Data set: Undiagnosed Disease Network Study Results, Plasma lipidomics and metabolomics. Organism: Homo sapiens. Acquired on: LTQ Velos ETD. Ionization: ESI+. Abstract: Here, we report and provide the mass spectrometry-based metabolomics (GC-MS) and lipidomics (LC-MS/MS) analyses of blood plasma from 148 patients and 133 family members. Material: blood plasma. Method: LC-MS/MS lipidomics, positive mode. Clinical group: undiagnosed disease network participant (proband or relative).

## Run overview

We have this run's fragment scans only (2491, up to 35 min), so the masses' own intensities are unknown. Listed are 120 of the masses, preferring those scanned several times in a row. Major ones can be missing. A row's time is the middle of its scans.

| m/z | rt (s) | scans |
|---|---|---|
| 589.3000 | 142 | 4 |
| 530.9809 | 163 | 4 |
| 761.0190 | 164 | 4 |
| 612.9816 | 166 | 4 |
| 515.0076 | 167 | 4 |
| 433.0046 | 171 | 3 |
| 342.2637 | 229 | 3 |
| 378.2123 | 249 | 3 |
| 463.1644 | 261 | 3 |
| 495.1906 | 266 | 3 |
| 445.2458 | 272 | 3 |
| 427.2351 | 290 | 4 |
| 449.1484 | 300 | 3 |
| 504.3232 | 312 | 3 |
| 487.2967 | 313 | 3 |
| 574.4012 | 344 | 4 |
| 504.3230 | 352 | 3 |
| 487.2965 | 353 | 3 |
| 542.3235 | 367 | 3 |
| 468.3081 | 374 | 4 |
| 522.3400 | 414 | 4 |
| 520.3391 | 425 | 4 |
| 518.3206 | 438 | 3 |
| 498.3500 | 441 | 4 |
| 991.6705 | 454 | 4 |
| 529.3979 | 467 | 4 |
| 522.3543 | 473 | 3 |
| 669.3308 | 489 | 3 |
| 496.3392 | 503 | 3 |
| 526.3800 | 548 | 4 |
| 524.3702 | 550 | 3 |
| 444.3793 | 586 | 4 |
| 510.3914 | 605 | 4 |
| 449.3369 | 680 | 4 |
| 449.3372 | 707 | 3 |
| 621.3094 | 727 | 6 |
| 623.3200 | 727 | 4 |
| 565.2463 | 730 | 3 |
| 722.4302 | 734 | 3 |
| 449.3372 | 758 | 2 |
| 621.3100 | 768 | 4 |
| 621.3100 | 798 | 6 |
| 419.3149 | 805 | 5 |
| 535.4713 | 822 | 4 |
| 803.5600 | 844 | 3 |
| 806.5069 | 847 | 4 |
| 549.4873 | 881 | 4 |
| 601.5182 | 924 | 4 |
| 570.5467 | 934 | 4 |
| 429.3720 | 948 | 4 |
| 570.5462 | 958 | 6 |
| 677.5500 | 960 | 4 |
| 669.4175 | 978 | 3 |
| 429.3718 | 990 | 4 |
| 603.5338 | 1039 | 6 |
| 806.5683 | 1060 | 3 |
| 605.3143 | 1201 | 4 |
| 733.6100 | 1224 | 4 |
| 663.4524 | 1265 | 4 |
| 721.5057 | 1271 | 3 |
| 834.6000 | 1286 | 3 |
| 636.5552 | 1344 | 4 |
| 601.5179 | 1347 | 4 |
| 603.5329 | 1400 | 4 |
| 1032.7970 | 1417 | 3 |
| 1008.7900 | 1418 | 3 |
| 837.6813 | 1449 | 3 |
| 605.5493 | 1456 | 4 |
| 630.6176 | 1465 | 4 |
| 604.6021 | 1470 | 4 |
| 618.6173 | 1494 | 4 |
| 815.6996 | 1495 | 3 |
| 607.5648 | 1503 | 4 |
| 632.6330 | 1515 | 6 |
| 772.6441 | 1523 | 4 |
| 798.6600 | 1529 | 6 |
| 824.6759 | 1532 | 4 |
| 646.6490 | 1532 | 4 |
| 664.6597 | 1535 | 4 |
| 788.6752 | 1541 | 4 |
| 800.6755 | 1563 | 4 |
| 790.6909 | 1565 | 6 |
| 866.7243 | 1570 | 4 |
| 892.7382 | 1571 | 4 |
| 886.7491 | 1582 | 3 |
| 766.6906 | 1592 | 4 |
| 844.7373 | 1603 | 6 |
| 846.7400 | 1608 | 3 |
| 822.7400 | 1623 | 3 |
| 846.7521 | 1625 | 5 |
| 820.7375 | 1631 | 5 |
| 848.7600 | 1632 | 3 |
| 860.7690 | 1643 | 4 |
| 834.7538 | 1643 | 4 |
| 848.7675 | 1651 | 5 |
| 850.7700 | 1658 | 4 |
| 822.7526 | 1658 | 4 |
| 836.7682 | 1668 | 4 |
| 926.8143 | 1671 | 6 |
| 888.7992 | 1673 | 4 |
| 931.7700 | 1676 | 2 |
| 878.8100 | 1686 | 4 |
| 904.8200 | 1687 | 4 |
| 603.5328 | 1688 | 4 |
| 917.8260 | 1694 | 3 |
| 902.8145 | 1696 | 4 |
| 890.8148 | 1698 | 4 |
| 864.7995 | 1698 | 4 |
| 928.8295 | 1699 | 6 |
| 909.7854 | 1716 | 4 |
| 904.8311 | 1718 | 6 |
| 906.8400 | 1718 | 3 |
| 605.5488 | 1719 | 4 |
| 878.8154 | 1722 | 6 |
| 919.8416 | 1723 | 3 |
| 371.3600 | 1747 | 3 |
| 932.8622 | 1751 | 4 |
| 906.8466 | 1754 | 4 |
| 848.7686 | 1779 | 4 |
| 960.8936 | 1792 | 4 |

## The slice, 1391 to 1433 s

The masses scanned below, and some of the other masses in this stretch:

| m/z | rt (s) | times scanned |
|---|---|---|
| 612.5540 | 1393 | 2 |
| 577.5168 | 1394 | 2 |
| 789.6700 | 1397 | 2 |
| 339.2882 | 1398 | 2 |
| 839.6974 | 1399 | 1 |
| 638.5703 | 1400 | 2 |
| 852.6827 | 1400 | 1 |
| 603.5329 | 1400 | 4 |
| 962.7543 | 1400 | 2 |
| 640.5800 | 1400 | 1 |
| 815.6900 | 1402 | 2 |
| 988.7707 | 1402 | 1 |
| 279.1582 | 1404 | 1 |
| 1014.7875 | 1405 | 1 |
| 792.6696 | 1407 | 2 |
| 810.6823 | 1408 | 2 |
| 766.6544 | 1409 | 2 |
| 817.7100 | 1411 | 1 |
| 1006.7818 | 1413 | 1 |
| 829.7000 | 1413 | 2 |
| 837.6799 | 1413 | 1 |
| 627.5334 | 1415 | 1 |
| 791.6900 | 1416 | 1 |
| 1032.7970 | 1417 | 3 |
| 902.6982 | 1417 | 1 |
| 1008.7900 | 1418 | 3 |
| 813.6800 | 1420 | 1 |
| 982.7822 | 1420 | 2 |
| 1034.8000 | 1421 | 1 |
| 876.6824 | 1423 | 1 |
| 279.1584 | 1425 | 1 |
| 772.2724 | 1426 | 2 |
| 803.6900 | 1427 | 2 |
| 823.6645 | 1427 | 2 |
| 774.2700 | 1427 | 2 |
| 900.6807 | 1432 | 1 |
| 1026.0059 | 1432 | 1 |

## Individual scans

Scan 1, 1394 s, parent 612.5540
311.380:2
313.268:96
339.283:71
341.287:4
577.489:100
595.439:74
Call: Composition C37H74NO5+; not identified further. Much of the strong signal is not assigned to this ion.

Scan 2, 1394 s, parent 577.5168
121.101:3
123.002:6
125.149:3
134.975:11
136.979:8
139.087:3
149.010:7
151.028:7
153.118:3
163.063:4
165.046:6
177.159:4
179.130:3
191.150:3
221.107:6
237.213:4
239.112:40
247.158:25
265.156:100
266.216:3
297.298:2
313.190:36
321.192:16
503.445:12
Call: Composition C37H69O4+; not identified further. A better scan would help confirm this.

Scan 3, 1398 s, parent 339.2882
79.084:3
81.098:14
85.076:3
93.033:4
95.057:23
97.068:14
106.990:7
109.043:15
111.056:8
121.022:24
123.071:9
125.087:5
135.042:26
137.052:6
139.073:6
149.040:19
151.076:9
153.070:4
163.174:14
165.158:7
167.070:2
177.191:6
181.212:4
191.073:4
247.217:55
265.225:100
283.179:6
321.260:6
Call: Composition C21H39O3+; not identified further. A better scan would help confirm this. Much of the strong signal is not assigned to this ion.

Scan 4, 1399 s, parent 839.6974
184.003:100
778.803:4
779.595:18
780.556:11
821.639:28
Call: Best ion formula, uncertain: C49H96N2O6P+. A better scan would help confirm this.

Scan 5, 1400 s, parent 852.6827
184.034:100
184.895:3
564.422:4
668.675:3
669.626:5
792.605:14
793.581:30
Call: Best ion formula, uncertain: C50H95NO7P+. A better scan would help confirm this. Much of the strong signal is not assigned to this ion.

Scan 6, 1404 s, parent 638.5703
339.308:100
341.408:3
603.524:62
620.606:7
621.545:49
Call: Best ion formula, uncertain: C39H76NO5+.

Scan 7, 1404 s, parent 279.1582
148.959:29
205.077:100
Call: Composition C16H23O4+; not identified further. A better scan would help confirm this. Much of the strong signal is not assigned to this ion.

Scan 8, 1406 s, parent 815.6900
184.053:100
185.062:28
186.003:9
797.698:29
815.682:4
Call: A weak lead: SM 42:2;O2, C47H93N2O6P, [M+H]+. The selected precursor is its M+2 isotope peak.

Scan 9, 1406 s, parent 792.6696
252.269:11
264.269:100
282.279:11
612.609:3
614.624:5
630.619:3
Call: Probably HexCer 42:2;O2, C48H91NO8, as [M+H-H2O]+.
Peaks:
252.269 = C17H34N+
264.269 = C18H34N+
282.279 = C18H36NO+
614.624 = C42H80NO+

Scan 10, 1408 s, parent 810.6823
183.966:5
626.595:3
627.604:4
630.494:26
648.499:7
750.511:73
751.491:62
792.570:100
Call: Best ion formula, uncertain: C48H92NO8+. A better scan would help confirm this. Much of the strong signal is not assigned to this ion.

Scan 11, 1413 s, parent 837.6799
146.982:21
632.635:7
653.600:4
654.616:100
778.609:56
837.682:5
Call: Probably SM 42:1;O2, C47H95N2O6P, as [M+Na]+.
Peaks:
146.982 = C2H5NaO4P+
632.635 = C42H82NO2+
778.609 = C44H86NNaO6P+ (C3H9N lost)
837.682 = C47H95N2NaO6P+ (precursor)

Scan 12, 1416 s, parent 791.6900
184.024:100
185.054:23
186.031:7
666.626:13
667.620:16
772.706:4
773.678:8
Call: Best ion formula, uncertain: C45H94N2O6P+. The selected precursor is its M+2 isotope peak.

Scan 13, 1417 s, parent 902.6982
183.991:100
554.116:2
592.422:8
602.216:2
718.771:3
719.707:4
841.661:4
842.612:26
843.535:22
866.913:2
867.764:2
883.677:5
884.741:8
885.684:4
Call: Best ion formula, uncertain: C54H97NO7P+. A better scan would help confirm this.

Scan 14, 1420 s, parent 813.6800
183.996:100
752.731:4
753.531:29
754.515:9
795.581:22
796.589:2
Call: Best ion formula, uncertain: C47H94N2O6P+. A better scan would help confirm this.

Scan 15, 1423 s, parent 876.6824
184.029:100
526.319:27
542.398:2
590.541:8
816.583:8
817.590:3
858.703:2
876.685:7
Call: Best ion formula, uncertain: C52H95NO7P+. A better scan would help confirm this.
Peaks:
184.029 = C8H9O3P+•
876.685 = C52H95NO7P+ (precursor)

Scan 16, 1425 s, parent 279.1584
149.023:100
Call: Ion C16H23O4+, likely [M+H]+ of C16H22O4; structure open. Class: Benzene and substituted derivatives. A better scan would help confirm this.
Ranked candidates for C16H22O4 [M+H]+:
25% Dibutyl phthalate, CCCCOC(=O)c1ccccc1C(=O)OCCCC
6% Diisobutyl phthalate, CC(C)COC(=O)c1ccccc1C(=O)OCC(C)C
6% Octyl hydrogen phthalate, CCCCCCCCOC(=O)c1ccccc1C(=O)O
63% something else
Peaks:
149.023 = C8H5O3+

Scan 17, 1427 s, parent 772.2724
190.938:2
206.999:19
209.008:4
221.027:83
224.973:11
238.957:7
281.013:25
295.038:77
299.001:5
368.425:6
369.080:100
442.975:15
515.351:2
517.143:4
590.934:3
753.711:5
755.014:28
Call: Likely siloxane background ion. A better scan would help confirm this.

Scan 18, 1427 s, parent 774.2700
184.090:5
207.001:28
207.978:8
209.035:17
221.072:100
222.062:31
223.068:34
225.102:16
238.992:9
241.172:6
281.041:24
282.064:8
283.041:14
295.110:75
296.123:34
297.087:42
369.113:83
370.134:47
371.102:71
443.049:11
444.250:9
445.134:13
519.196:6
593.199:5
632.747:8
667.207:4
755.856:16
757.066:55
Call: Likely siloxane background ion. A better scan would help confirm this.

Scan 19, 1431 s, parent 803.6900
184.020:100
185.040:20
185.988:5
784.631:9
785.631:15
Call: Best ion formula, uncertain: C46H94N2O6P+. The selected precursor is its M+2 isotope peak.

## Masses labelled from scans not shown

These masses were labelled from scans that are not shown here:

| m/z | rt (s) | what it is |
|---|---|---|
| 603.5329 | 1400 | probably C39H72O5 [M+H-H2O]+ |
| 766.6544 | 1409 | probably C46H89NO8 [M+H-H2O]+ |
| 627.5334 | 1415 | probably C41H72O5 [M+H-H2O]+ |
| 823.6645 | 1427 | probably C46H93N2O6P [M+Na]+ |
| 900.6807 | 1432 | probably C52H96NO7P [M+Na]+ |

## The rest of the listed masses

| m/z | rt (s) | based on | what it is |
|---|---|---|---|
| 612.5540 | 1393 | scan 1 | probably C37H74NO5+ (the spectrum may be mixed) |
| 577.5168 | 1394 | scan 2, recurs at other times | probably C37H69O4+ (perhaps background, or a peak's tail) |
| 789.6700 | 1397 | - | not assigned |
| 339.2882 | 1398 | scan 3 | probably C21H39O3+ (the spectrum may be mixed) |
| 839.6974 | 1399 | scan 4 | tentatively C49H96N2O6P+ |
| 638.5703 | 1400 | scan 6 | tentatively C39H76NO5+ |
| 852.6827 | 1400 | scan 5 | tentatively C50H95NO7P+ (the spectrum may be mixed) |
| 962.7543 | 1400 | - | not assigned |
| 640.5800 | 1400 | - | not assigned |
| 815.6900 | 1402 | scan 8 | perhaps an isotope peak of C47H94N2O6P+ |
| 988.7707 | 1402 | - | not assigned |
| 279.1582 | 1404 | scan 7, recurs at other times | probably C16H23O4+ (the spectrum may be mixed) (perhaps background, or a peak's tail) |
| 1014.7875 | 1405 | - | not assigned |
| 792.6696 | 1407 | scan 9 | likely HexCer 42:2;O2, C48H91NO8 [M+H-H2O]+ |
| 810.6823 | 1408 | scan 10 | tentatively C48H92NO8+ (the spectrum may be mixed) |
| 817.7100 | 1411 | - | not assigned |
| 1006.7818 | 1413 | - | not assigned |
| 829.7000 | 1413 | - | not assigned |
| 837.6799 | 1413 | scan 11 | likely SM 42:1;O2, C47H95N2O6P [M+Na]+ |
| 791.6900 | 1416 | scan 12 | perhaps an isotope peak of C45H94N2O6P+ |
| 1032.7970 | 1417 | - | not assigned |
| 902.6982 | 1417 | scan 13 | tentatively C54H97NO7P+ |
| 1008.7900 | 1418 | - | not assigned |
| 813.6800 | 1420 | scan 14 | tentatively C47H94N2O6P+ |
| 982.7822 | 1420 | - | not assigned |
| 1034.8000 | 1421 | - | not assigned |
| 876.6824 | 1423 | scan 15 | tentatively C52H95NO7P+ |
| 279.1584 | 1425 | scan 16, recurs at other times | probably C16H22O4 [M+H]+ (perhaps background, or a peak's tail) |
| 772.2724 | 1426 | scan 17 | probably a siloxane background ion |
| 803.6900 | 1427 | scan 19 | perhaps an isotope peak of C46H94N2O6P+ |
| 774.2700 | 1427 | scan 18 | probably a siloxane background ion |
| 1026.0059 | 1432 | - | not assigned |